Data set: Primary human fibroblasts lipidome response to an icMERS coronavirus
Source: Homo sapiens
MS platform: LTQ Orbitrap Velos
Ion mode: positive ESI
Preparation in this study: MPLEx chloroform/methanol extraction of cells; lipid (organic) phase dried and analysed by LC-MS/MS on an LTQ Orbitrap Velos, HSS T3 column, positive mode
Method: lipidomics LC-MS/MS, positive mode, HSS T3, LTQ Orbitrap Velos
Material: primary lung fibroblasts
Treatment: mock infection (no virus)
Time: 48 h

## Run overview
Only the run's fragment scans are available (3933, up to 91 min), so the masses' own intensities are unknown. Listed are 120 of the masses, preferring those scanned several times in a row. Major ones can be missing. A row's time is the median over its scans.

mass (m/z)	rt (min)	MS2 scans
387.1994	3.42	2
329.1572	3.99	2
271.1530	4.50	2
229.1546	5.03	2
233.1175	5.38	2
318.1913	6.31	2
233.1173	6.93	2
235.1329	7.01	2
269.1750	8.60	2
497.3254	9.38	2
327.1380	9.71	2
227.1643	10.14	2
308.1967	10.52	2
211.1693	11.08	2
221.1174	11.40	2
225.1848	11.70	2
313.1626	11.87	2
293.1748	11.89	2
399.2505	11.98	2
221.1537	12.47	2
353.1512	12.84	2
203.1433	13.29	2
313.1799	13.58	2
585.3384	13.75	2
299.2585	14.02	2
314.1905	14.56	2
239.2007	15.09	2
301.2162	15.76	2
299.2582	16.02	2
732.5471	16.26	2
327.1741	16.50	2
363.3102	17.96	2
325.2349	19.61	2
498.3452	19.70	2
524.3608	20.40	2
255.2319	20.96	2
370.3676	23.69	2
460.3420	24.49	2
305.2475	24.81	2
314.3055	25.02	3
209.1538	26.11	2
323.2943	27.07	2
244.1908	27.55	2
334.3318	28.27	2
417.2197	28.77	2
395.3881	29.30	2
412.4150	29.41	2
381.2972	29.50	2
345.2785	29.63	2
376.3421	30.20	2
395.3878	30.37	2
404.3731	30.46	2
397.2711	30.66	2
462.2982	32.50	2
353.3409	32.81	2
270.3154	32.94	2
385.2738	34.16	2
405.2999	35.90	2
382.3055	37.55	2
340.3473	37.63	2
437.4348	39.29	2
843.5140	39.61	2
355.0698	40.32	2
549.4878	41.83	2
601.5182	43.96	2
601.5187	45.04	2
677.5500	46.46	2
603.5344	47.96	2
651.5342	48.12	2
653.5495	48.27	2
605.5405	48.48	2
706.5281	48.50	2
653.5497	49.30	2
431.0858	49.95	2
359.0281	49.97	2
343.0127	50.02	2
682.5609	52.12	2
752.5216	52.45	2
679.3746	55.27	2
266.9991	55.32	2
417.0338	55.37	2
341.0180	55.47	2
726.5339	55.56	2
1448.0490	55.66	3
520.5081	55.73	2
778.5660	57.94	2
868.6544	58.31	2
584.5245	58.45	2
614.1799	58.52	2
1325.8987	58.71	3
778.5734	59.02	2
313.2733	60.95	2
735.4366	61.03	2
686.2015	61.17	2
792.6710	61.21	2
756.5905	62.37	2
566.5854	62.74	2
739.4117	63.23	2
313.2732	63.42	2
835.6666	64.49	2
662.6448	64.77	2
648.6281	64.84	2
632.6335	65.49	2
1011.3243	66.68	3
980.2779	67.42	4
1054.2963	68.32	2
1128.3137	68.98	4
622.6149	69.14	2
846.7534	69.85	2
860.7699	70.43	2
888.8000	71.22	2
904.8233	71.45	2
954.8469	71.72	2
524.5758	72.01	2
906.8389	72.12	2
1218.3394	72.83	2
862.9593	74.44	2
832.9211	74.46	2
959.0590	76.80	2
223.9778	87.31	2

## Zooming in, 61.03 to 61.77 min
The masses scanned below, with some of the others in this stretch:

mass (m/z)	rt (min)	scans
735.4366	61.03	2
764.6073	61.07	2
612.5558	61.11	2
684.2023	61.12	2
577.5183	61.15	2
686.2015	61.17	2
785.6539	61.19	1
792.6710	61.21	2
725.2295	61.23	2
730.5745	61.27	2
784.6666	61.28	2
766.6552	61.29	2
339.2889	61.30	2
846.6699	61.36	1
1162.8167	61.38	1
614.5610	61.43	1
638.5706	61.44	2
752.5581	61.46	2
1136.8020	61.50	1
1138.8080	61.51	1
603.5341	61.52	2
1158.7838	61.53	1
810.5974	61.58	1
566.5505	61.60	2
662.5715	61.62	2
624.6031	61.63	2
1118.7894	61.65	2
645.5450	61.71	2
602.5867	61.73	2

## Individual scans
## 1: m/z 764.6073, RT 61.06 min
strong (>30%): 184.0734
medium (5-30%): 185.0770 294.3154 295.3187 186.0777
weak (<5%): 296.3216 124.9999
A weak lead: PC 34:0, C42H84NO8P, [M+H]+. What was isolated is the M+2 isotope of that ion.

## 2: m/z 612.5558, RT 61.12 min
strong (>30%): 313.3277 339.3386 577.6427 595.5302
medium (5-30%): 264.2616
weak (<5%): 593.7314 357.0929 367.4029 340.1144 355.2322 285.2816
Ion formula probably C37H74NO5+. A better scan would help confirm this. Much of the strong signal is not assigned to this ion.

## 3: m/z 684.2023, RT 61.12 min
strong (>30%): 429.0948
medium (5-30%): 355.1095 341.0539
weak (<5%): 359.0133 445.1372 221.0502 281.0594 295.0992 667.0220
Likely siloxane background ion. A better scan would help confirm this.

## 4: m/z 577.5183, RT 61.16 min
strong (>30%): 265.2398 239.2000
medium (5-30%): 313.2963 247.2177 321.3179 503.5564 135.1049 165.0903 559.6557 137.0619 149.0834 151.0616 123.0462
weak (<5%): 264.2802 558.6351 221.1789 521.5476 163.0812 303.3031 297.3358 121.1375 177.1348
Ion formula probably C37H69O4+. A better scan would help confirm this.

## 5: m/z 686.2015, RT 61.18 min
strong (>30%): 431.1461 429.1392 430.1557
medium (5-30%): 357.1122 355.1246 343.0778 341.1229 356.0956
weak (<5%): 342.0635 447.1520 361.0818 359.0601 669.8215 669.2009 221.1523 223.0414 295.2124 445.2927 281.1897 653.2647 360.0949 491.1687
Likely siloxane background ion. A better scan would help confirm this.

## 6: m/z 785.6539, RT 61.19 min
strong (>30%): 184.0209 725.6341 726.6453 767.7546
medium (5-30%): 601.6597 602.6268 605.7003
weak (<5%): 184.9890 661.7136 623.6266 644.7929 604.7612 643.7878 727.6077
Ion formula probably C45H90N2O6P+. Much of the strong signal is not assigned to this ion.

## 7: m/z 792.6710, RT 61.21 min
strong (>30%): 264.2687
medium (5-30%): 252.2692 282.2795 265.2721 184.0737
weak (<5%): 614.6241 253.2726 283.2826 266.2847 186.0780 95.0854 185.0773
A weak lead: HexCer 42:2;O2, C48H91NO8, [M+H-H2O]+.
Fragment ions:
- 252.2692 = C17H34N+
- 264.2687 = C18H34N+
- 282.2795 = C18H36NO+

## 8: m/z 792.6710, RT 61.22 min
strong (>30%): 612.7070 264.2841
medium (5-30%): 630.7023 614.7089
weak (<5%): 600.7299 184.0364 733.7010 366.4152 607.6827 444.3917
The ion is C48H90NO7+. A better scan would help confirm this. Much of the strong signal is not assigned to this ion.

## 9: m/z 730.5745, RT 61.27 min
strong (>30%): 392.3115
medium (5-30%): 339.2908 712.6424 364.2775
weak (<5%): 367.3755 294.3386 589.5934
Ion formula probably C41H81NO7P+. A better scan would help confirm this.

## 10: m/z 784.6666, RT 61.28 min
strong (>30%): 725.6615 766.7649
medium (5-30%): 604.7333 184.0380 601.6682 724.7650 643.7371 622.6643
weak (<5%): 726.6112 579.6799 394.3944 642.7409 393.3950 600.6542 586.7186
The ion is C46H90NO8+. A better scan would help confirm this.

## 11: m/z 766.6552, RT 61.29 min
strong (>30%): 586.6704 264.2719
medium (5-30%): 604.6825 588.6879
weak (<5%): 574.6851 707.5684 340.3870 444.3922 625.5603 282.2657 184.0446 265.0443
The ion is C46H88NO7+. A better scan would help confirm this. Much of the strong signal is not assigned to this ion.

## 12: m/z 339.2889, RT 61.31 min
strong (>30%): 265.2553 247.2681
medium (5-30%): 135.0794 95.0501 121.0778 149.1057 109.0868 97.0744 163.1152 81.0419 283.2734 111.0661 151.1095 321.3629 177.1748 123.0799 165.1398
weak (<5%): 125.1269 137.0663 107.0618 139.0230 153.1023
The ion is C21H39O3+. A better scan would help confirm this. Much of the strong signal is not assigned to this ion.

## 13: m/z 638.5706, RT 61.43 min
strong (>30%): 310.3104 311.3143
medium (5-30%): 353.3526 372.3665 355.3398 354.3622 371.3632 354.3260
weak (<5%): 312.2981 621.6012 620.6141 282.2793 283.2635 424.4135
Ion formula probably C39H76NO5+.

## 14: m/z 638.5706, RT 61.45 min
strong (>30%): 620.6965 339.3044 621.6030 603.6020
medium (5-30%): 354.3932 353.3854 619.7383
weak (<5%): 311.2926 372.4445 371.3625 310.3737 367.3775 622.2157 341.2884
Ion formula probably C39H76NO5+. A better scan would help confirm this. Much of the strong signal is not assigned to this ion.

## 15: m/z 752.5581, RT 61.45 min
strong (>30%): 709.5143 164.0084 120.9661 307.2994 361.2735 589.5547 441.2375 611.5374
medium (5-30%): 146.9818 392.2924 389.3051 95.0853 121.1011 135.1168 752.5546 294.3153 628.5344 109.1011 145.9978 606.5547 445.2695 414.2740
A weak lead: PE O-36:2, C41H80NO7P, [M+Na]+. Another ion of the same compound would help confirm this.
Fragment ions:
- 95.0853 = C7H11+
- 109.1011 = C8H13+
- 121.1011 = C9H13+
- 135.1168 = C10H15+
- 145.9978 = C2H6NNaO3P+
- 146.9818 = C2H5NaO4P+
- 164.0084 = C2H8NNaO4P+
- 294.3153 = C20H40N+
- 307.2994 = C21H39O+
- 361.2735 = C23H37O3+
- 389.3051 = C25H41O3+
- 414.2740 = C20H42NNaO4P+
- 441.2375 = C21H39NaO6P+
- 611.5374 = C39H72NaO3+
- 709.5143 = C39H75NaO7P+
- 752.5546 = C41H80NNaO7P+ (precursor)

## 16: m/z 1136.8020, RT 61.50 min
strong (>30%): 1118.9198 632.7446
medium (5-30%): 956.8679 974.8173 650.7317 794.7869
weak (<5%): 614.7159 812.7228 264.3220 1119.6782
Ion formula probably C60H114NO18+. Another ion of the same compound would help confirm this. Much of the strong signal is not assigned to this ion.

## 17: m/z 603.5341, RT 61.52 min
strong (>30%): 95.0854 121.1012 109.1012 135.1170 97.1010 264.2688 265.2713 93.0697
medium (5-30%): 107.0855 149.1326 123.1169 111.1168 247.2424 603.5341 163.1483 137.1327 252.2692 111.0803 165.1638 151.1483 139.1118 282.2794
Ion formula probably C39H71O4+. A better scan would help confirm this.
Fragment ions:
- 93.0697 = C7H9+
- 95.0854 = C7H11+
- 97.1010 = C7H13+
- 107.0855 = C8H11+
- 109.1012 = C8H13+
- 111.0803 = C7H11O+
- 111.1168 = C8H15+
- 121.1012 = C9H13+
- 123.1169 = C9H15+
- 135.1170 = C10H15+
- 137.1327 = C10H17+
- 139.1118 = C9H15O+
- 149.1326 = C11H17+
- 151.1483 = C11H19+
- 163.1483 = C12H19+
- 165.1638 = C12H21+
- 247.2424 = C18H31+
- 603.5341 = C39H71O4+ (precursor)

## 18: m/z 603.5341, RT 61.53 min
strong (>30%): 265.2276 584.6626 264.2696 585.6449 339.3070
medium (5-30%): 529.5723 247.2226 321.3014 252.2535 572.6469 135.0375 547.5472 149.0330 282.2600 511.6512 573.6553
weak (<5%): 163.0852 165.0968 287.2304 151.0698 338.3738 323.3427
Ion formula probably C39H71O4+. Much of the strong signal is not assigned to this ion.

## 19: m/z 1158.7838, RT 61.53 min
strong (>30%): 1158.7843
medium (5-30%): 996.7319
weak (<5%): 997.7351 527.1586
Tentatively CCCCCCCCCCCCCC=CC(O)C(COC1OC(CO)C(O)C(OC2OC(CO)C(O)C(O)C2O)C1OC1OC(CO)C(O)C(O)C1O)NC(=O)CCCCCCCCCCCCCCCCCCCCCCC or a related isomer (C60H113NO18, [M+Na]+). Likely class: Sphingolipids.
Fragment ions:
- 996.7319 = C54H103NNaO13+
- 1158.7843 = C60H113NNaO18+ (precursor)
Ranked candidates for C60H113NO18 [M+Na]+:
- 0.33 CCCCCCCCCCCCCC=CC(O)C(COC1OC(CO)C(O)C(OC2OC(CO)C(O)C(O)C2O)C1OC1OC(CO)C(O)C(O)C1O)NC(=O)CCCCCCCCCCCCCCCCCCCCCCC
- 0.09 CCCCCCCCCCCCCC=CC(O)C(COC1OC(COC2OC(CO)C(OC3OC(CO)C(O)C(O)C3O)C(O)C2O)C(O)C(O)C1O)NC(=O)CCCCCCCCCCCCCCCCCCCCCCC
- 0.07 CCCCCCCCCCCCCC=CC(O)C(COC1OC(CO)C(OC2OC(CO)C(OC3OC(CO)C(O)C(O)C3O)C(O)C2O)C(O)C1O)NC(=O)CCCCCCCCCCCCCCCCCCCCCCC
- 0.05 iGb3Cer d18:1/24:0, CCCCCCCCCCCCCC=CC(O)C(COC1OC(CO)C(OC2OC(CO)C(O)C(OC3OC(CO)C(O)C(O)C3O)C2O)C(O)C1O)NC(=O)CCCCCCCCCCCCCCCCCCCCCCC
- 0.46 other

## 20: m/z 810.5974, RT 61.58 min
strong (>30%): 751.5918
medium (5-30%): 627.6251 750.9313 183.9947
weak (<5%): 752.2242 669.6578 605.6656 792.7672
Ion formula probably C46H85NO8P+.

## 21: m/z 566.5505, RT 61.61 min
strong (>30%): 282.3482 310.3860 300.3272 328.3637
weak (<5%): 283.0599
Ion formula probably C36H72NO3+. Much of the strong signal is not assigned to this ion.

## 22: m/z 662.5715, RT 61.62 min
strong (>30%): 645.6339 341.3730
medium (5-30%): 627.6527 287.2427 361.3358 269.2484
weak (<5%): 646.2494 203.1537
Ion formula probably C41H76NO5+. Much of the strong signal is not assigned to this ion.

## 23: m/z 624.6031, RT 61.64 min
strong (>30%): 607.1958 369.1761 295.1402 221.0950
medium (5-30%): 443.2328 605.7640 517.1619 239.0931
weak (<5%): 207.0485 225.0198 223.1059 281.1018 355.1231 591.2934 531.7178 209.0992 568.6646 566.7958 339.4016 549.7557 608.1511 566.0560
Likely siloxane background ion. A better scan would help confirm this.

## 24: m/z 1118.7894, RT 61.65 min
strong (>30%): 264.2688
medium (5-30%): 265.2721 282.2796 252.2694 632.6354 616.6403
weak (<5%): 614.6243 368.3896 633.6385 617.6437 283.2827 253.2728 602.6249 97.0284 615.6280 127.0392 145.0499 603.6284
Tentatively CCCCCCCCCCCCCC=CC(O)C(COC1OC(CO)C(OC2OC(CO)C(OC3OC(CO)C(O)C(O)C3O)C(O)C2O)C(O)C1O)NC(=O)CCCCCCCCCCCCCCCCCCCCCCC or a related isomer (C60H113NO18, [M+H-H2O]+). Likely class: Sphingolipids.
Fragment ions:
- 252.2694 = C17H34N+
- 264.2688 = C18H34N+
- 282.2796 = C18H36NO+
- 616.6403 = C42H82NO+
- 632.6354 = C42H82NO2+
Ranked candidates for C60H113NO18 [M+H-H2O]+:
- 0.25 CCCCCCCCCCCCCC=CC(O)C(COC1OC(CO)C(OC2OC(CO)C(OC3OC(CO)C(O)C(O)C3O)C(O)C2O)C(O)C1O)NC(=O)CCCCCCCCCCCCCCCCCCCCCCC
- 0.07 CCCCCCCCCCCCCC=CC(O)C(COC1OC(CO)C(O)C(OC2OC(CO)C(O)C(O)C2O)C1OC1OC(CO)C(O)C(O)C1O)NC(=O)CCCCCCCCCCCCCCCCCCCCCCC
- 0.06 CCCCCCCCCCCCCC=CC(O)C(COC1OC(COC2OC(CO)C(OC3OC(CO)C(O)C(O)C3O)C(O)C2O)C(O)C(O)C1O)NC(=O)CCCCCCCCCCCCCCCCCCCCCCC
- 0.06 iGb3Cer d18:1/24:0, CCCCCCCCCCCCCC=CC(O)C(COC1OC(CO)C(OC2OC(CO)C(O)C(OC3OC(CO)C(O)C(O)C3O)C2O)C(O)C1O)NC(=O)CCCCCCCCCCCCCCCCCCCCCCC
- 0.56 other

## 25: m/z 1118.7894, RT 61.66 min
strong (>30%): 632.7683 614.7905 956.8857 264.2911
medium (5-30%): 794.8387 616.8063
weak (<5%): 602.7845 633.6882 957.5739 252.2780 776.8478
The ion is C60H112NO17+. A better scan would help confirm this. Much of the strong signal is not assigned to this ion.

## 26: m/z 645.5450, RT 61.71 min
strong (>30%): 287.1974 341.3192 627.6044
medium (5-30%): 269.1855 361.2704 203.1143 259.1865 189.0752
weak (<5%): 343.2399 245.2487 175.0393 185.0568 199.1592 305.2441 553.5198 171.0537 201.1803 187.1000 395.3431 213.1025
Ion formula probably C41H73O5+. A better scan would help confirm this. Much of the strong signal is not assigned to this ion.

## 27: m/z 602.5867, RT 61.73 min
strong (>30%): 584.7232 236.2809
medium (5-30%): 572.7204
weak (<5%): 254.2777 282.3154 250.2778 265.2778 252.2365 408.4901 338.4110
The ion is C40H76NO2+. A better scan would help confirm this. Much of the strong signal is not assigned to this ion.

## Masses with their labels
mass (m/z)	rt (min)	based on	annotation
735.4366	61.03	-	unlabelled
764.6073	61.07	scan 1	perhaps an isotope peak of C42H85NO8P+
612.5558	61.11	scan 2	tentatively C37H74NO5+ (the spectrum may be mixed)
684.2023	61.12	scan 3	probably a siloxane background ion
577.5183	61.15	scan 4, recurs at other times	tentatively C37H69O4+ (perhaps background, or a peak's tail)
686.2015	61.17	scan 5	probably a siloxane background ion
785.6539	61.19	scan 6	tentatively C45H90N2O6P+ (the spectrum may be mixed)
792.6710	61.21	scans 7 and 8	tentatively HexCer 42:2;O2, C48H91NO8 [M+H-H2O]+
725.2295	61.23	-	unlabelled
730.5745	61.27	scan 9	tentatively C41H81NO7P+
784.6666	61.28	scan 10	probably C46H90NO8+
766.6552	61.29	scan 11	probably C46H88NO7+ (the spectrum may be mixed)
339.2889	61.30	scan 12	probably C21H39O3+ (the spectrum may be mixed)
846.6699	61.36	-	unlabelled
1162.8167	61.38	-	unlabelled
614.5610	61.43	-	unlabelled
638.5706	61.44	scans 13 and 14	tentatively C39H76NO5+
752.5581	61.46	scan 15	tentatively PE O-36:2, C41H80NO7P [M+Na]+
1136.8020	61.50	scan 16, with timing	probably [M+H]+ of the molecule that gives 1158.7838 (C60H113NO18)
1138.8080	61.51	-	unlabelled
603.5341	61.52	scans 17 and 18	tentatively C39H71O4+
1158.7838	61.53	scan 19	tentatively CCCCCCCCCCCCCC=CC(O)C(COC1OC(CO)C(O)C(OC2OC(CO)C(O)C(O)C2O)C1OC1OC(CO)C(O)C(O)C1O)NC(=O)CCCCCCCCCCCCCCCCCCCCCCC or an isomer, C60H113NO18 [M+Na]+
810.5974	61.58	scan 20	tentatively C46H85NO8P+
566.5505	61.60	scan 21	tentatively C36H72NO3+ (the spectrum may be mixed)
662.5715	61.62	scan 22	tentatively C41H76NO5+ (the spectrum may be mixed)
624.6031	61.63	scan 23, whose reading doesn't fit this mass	unlabelled
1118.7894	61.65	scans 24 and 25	tentatively CCCCCCCCCCCCCC=CC(O)C(COC1OC(CO)C(OC2OC(CO)C(OC3OC(CO)C(O)C(O)C3O)C(O)C2O)C(O)C1O)NC(=O)CCCCCCCCCCCCCCCCCCCCCCC or an isomer, C60H113NO18 [M+H-H2O]+
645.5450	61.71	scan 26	tentatively C41H73O5+ (the spectrum may be mixed)
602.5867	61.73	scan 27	probably C40H76NO2+ (the spectrum may be mixed)

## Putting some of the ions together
- At 61.53 min, 2 masses probably come from one molecule, tentatively CCCCCCCCCCCCCC=CC(O)C(COC1OC(CO)C(O)C(OC2OC(CO)C(O)C(O)C2O)C1OC1OC(CO)C(O)C(O)C1O)NC(=O)CCCCCCCCCCCCCCCCCCCCCCC or an isomer (C60H113NO18): 1158.7838 [M+Na]+ and 1136.8020 [M+H]+.